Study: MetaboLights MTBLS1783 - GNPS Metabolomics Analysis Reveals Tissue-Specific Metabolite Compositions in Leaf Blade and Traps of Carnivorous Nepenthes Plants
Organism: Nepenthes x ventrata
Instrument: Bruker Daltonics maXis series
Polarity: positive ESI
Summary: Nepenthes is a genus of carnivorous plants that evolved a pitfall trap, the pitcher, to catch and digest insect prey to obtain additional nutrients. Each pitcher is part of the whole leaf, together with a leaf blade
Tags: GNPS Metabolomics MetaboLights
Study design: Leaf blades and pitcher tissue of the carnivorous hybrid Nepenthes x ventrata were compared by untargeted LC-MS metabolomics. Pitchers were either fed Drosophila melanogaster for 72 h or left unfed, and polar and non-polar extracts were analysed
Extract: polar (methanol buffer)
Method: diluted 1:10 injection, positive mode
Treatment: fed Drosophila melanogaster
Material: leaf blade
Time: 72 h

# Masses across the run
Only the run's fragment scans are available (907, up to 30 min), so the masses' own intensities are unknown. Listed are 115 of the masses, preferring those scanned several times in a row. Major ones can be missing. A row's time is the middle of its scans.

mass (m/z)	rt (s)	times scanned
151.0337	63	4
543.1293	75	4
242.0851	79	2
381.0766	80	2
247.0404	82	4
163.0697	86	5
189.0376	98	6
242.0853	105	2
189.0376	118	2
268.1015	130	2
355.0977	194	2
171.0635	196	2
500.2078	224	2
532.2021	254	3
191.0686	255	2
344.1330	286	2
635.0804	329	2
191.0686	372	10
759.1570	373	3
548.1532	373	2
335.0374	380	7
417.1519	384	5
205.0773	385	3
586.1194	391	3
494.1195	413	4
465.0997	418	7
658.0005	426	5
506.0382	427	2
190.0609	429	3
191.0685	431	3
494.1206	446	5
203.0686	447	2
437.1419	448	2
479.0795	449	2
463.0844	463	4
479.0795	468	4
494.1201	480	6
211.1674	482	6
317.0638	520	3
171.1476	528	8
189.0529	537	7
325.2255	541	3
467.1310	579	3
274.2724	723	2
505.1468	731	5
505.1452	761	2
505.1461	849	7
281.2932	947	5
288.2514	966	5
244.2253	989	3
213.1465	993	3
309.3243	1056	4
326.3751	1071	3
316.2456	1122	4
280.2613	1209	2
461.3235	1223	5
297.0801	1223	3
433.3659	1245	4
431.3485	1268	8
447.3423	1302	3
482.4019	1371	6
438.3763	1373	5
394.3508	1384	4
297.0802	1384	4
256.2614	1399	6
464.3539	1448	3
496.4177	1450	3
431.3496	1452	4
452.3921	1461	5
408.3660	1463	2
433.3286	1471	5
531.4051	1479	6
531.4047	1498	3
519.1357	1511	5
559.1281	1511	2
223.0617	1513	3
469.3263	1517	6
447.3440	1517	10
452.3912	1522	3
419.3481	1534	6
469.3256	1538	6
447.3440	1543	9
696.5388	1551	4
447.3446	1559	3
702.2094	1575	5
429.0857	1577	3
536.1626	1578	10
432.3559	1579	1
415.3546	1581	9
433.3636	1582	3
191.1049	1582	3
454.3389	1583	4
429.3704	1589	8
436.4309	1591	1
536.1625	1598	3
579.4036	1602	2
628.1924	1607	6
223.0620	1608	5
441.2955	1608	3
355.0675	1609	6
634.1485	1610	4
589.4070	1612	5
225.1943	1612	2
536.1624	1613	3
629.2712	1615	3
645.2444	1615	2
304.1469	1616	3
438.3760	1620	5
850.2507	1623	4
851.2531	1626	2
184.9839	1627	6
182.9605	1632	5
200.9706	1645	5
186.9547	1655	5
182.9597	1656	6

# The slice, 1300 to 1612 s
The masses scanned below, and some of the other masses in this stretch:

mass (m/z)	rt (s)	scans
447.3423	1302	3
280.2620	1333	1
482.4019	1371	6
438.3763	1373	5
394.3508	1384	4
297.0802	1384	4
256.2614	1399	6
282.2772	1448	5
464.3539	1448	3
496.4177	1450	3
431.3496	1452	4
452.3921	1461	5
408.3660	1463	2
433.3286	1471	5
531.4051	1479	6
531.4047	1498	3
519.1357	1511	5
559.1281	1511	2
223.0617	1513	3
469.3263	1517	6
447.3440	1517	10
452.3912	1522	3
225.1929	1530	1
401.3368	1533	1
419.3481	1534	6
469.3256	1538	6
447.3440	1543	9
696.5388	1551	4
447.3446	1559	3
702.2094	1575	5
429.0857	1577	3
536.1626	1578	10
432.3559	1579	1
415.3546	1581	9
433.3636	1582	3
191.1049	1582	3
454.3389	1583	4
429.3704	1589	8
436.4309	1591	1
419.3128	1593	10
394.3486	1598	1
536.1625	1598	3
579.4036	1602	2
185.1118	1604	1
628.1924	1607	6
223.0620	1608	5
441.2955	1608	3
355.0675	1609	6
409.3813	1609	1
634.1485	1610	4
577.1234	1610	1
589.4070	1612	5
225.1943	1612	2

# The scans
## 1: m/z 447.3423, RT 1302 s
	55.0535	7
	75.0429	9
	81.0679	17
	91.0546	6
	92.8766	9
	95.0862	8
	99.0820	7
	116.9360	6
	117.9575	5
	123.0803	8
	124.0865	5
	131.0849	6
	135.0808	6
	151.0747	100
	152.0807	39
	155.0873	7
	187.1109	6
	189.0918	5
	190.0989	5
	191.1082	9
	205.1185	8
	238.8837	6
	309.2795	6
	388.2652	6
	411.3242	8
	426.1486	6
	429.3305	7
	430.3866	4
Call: Likely formula C28H46O4 ([M+H]+, ion C28H47O4+). A better scan would help confirm this. (p = 0.70).
Possible structures for C28H46O4 [M+H]+ (probability):
- 0.11 13'-Carboxy-gamma-tocopherol, Cc1c(O)cc2c(c1C)OC(C)(CCCC(C)CCCC(C)CCCC(C)C(=O)O)CC2
- 0.89 none of these

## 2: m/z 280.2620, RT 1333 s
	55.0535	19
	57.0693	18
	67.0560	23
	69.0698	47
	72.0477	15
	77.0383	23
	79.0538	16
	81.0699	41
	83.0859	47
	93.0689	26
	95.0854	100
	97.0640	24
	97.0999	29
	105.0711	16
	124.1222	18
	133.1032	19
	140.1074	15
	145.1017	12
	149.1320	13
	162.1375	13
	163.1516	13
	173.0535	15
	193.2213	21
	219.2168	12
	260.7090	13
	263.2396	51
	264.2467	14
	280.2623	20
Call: A weak lead: FA 18:2 amide, C18H33NO, [M+H]+. (p = 0.68)

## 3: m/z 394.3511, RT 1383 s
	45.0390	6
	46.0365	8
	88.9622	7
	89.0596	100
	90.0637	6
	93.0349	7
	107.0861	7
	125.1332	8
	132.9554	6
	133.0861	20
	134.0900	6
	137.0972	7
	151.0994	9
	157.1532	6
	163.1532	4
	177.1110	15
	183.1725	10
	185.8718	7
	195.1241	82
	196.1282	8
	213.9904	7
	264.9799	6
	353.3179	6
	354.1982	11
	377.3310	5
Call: Likely formula C21H44O5 ([M+NH4]+, ion C21H48NO5+). (p = 0.93).
Possible structures for C21H44O5 [M+NH4]+ (probability):
- 0.13 2-[2-[2-(2-tridecoxyethoxy)ethoxy]ethoxy]ethanol, CCCCCCCCCCCCCOCCOCCOCCOCCO
- 0.06 2-[2-[2-(2-tridecan-7-yloxyethoxy)ethoxy]ethoxy]ethanol, CCCCCCC(CCCCCC)OCCOCCOCCOCCO
- 0.04 CCCCCCCCCCCC(C)OCCOCCOCCOCCO (in silico)
- 0.77 none of these

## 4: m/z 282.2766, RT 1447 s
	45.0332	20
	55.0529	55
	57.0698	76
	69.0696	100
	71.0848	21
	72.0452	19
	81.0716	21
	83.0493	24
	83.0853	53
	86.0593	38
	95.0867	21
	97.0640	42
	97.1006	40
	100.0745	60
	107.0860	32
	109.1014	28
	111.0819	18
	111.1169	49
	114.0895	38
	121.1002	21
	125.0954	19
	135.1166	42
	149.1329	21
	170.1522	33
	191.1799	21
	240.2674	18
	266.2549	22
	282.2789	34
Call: Composition C18H36NO+; not identified further. (p = 0.90)

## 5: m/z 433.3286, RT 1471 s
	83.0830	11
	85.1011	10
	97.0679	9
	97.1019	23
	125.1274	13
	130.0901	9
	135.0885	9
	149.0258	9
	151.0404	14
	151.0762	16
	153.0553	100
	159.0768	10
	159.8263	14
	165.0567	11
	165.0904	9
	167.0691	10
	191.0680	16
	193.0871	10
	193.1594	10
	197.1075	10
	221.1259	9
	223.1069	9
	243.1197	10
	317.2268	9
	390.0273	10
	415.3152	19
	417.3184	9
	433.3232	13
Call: Composition C27H45O4+; not identified further. (p = 0.94)

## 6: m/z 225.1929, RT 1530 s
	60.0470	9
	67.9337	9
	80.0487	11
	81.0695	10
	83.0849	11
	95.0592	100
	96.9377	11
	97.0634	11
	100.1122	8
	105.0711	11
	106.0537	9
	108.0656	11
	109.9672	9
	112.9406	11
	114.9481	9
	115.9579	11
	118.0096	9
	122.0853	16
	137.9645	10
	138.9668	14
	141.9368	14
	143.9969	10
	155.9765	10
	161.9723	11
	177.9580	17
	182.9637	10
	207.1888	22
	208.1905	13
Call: Fragments with one fitting formula: 108.0656 C3H10NO3+, 100.1122 C6H14N+.

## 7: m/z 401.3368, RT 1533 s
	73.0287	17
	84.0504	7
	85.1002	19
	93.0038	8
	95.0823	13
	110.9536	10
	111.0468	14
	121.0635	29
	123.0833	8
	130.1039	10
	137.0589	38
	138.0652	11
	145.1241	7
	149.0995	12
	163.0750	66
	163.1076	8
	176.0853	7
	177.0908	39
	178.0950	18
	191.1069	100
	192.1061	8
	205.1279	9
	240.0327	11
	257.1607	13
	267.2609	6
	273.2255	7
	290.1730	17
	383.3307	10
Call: Best ion formula, uncertain: C27H45O2+. A better scan would help confirm this. (p = 0.70).
Possible structures for C27H44O2 [M+H]+ (probability):
- 0.05 CC(C)=CCCC(C)CCCC(C)CCCC1(C)CCc2cc(O)cc(C)c2O1
- 0.05 CC(=CCCC(C)CCCC1(C)CCc2cc(O)cc(C)c2O1)CCCC(C)C
- 0.90 none of these

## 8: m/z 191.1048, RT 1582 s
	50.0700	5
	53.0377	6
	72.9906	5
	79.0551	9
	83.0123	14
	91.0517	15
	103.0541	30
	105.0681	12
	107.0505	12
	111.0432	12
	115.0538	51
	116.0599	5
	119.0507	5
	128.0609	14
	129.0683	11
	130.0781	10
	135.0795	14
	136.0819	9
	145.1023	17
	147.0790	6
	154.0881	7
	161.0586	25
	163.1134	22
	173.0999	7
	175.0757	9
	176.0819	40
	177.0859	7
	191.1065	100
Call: Fragments: 161.0586 C10H9O2+, 145.1023 C11H13+, 135.0795 C9H11O+, 115.0538 C9H7+, 103.0541 C8H7+, 83.0123 C4H3O2+. Composition C12H15O2+; not identified further. Possibly formed in the source. (p = 0.99)

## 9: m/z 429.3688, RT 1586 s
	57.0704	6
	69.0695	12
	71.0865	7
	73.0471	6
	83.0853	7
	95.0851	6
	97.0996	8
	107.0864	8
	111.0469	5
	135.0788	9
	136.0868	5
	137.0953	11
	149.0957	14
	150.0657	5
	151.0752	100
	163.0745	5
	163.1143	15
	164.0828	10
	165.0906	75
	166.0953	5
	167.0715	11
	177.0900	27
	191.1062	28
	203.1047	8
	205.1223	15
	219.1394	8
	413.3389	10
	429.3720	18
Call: Composition C29H49O2+; not identified further. (p = 0.97)

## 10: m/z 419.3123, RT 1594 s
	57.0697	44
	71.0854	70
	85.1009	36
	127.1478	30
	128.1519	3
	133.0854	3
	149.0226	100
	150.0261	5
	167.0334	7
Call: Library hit: Bis(3,5,5-trimethylhexyl) phthalate; C26H42O4; [M+H]+; CC(CCOC(=O)c1ccccc1C(=O)OCCC(C)CC(C)(C)C)CC(C)(C)C. No standard was run, so an isomer is possible.

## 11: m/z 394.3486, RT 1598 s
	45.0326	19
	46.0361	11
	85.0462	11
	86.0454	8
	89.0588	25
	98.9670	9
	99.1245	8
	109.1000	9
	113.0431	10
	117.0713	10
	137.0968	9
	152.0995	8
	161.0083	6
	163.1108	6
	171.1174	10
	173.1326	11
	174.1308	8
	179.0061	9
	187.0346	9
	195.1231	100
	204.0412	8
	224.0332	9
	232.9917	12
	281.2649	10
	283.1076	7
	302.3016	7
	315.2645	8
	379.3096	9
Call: Fragments with one fitting formula: 173.1326 C13H17+, 171.1174 C13H15+, 137.0968 C9H13O+, 89.0588 C4H9O2+, 45.0326 C2H5O+. Often a marker: 89.0588 (polyethylene glycol unit); isomers are possible.

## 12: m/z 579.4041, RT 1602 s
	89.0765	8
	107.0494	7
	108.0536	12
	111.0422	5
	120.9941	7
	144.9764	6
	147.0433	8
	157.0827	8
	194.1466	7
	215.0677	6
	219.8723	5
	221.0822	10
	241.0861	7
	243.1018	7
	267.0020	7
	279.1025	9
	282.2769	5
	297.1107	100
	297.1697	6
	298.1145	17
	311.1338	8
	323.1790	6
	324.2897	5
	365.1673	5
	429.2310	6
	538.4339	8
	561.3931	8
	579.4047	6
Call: Best ion formula, uncertain: C37H55O5+. (p = 0.57)

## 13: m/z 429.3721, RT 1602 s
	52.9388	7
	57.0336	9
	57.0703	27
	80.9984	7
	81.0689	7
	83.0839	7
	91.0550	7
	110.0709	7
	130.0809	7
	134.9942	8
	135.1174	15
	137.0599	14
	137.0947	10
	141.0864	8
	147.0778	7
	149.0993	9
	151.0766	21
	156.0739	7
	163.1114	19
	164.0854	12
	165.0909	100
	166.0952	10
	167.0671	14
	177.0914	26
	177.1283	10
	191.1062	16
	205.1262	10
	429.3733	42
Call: Best ion formula, uncertain: C29H49O2+. (p = 0.82).
Possible structures for C29H48O2 [M+H]+ (probability):
- 0.36 CC(C)=CCCC(C)CCCC(C)CCCC1(C)CCc2c(C)c(O)c(C)c(C)c2O1
- 0.64 none of these

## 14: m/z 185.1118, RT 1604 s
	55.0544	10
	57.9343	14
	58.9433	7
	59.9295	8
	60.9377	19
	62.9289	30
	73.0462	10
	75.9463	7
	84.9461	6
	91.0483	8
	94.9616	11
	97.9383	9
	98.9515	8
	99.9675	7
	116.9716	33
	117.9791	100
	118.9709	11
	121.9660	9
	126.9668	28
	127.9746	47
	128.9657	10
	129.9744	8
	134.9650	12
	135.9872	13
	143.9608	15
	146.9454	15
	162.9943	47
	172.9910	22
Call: Fragments with one fitting formula: 55.0544 C4H7+.

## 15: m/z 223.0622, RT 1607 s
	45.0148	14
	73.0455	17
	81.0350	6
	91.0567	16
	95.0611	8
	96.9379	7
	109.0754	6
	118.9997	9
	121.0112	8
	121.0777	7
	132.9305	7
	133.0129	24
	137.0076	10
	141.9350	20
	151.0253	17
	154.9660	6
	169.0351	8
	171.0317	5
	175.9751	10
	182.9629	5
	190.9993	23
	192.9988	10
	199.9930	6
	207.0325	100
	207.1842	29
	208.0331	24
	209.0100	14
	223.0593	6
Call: Fragments with one fitting formula: 95.0611 C5H7N2+.

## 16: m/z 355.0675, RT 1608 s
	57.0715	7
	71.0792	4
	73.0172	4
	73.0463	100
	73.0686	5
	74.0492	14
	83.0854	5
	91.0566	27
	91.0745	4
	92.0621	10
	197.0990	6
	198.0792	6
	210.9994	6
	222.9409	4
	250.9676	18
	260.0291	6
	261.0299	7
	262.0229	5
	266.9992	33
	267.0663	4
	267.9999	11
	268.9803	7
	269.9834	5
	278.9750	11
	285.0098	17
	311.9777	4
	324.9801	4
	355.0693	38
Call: Likely siloxane background ion. (p = 0.95)

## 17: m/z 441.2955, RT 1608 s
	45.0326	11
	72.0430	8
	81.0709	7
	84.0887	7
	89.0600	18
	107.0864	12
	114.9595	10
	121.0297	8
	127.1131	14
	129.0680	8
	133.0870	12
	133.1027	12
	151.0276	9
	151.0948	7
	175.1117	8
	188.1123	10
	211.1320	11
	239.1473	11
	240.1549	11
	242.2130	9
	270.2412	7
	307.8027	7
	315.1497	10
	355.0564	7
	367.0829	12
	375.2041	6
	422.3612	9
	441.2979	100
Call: Best ion formula, uncertain: C28H41O4+. A better scan would help confirm this.

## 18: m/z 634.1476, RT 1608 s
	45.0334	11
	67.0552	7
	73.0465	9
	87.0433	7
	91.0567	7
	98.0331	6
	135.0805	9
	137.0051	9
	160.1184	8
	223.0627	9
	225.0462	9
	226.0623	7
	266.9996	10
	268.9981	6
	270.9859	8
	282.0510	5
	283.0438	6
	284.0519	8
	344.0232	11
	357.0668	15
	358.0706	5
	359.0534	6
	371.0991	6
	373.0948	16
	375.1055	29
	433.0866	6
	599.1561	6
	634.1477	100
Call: Fragments with one fitting formula: 87.0433 C4H7O2+, 67.0552 C5H7+, 45.0334 C2H5O+.

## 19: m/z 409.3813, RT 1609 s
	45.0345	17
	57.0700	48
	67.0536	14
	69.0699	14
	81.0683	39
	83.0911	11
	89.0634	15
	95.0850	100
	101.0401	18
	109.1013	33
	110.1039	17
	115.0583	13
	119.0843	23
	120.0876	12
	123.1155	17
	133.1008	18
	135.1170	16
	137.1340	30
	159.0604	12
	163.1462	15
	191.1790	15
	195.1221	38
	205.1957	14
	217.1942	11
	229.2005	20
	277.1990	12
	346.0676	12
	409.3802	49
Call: Assigned product ions: 135.1170 C10H15+, 133.1008 C10H13+, 119.0843 C9H11+, 109.1013 C8H13+, 95.0850 C7H11+, 57.0700 C4H9+. Best ion formula, uncertain: C30H49+.

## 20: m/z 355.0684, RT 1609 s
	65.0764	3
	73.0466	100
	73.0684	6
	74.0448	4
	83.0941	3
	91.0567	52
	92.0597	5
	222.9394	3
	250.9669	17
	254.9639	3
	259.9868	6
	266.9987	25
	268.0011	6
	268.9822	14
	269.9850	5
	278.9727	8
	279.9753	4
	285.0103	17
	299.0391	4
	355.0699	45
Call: Likely siloxane background ion. (p = 0.95)

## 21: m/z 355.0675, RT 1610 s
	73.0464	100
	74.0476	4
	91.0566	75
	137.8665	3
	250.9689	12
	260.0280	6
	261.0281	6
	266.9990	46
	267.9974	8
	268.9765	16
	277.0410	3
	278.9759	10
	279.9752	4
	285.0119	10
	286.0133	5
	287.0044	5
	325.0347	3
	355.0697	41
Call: Likely siloxane background ion. (p = 0.95)

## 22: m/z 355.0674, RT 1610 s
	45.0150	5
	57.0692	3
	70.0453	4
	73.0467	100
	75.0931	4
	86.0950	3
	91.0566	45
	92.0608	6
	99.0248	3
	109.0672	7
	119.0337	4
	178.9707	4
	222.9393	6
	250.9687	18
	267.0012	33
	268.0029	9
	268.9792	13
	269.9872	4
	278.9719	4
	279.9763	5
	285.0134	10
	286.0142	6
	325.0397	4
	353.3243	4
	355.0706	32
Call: Likely siloxane background ion. (p = 0.95)

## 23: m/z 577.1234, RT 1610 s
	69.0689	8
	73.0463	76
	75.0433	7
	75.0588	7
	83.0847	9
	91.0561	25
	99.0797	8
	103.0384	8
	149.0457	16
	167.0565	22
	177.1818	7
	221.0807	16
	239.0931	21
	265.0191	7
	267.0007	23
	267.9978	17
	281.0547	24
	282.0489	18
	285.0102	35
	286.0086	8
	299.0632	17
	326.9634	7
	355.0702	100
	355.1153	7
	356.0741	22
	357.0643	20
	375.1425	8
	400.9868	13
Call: Fragments with one fitting formula: 103.0384 C4H7O3+, 83.0847 C6H11+, 75.0433 C3H7O2+, 69.0689 C5H9+.

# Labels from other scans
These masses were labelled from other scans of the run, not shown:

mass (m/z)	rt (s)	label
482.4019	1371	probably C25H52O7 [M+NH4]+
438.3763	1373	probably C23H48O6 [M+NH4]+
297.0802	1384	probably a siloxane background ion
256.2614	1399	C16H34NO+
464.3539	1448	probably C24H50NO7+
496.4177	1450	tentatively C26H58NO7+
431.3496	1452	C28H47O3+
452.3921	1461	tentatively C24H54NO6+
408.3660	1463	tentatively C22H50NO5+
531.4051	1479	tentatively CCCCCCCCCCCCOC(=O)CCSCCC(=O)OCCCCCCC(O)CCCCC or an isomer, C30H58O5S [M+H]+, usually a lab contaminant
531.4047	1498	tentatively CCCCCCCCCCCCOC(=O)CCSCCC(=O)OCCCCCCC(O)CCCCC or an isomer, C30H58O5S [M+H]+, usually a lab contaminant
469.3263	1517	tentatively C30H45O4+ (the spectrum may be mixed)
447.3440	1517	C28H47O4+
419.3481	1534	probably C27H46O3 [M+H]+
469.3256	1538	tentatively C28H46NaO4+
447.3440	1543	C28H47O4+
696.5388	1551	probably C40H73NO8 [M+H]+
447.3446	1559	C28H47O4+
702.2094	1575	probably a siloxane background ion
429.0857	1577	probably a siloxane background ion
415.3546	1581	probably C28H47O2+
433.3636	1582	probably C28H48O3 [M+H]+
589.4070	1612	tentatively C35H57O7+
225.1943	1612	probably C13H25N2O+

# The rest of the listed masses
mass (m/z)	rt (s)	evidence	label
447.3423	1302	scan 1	probably C28H46O4 [M+H]+
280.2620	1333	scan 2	tentatively FA 18:2 amide, C18H33NO [M+H]+
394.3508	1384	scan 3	probably C21H44O5 [M+NH4]+
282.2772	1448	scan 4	C18H36NO+
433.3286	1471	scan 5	C27H45O4+
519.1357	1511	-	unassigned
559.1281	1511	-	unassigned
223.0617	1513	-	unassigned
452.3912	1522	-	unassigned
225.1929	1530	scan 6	unassigned
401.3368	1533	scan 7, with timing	probably [M+H-H2O]+ of the molecule that gives 419.3481 (C27H46O3)
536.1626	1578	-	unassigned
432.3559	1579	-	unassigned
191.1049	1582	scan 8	C12H15O2+
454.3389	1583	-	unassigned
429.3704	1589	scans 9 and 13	C29H49O2+
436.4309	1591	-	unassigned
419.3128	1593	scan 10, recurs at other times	putatively Bis(3,5,5-trimethylhexyl) phthalate or an isomer, C26H42O4 [M+H]+, usually a lab contaminant (perhaps background, or a peak's tail)
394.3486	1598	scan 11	unassigned
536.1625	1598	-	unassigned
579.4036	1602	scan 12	tentatively C37H55O5+
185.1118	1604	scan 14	unassigned
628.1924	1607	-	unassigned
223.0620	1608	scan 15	unassigned
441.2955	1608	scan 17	tentatively C28H41O4+
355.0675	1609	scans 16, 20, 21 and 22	probably a siloxane background ion
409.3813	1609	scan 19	tentatively C30H49+
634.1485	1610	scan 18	unassigned
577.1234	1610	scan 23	unassigned

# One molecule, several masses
- At 1534 s, 2 masses probably come from one molecule, C27H46O3: 419.3481 [M+H]+ and 401.3368 [M+H-H2O]+.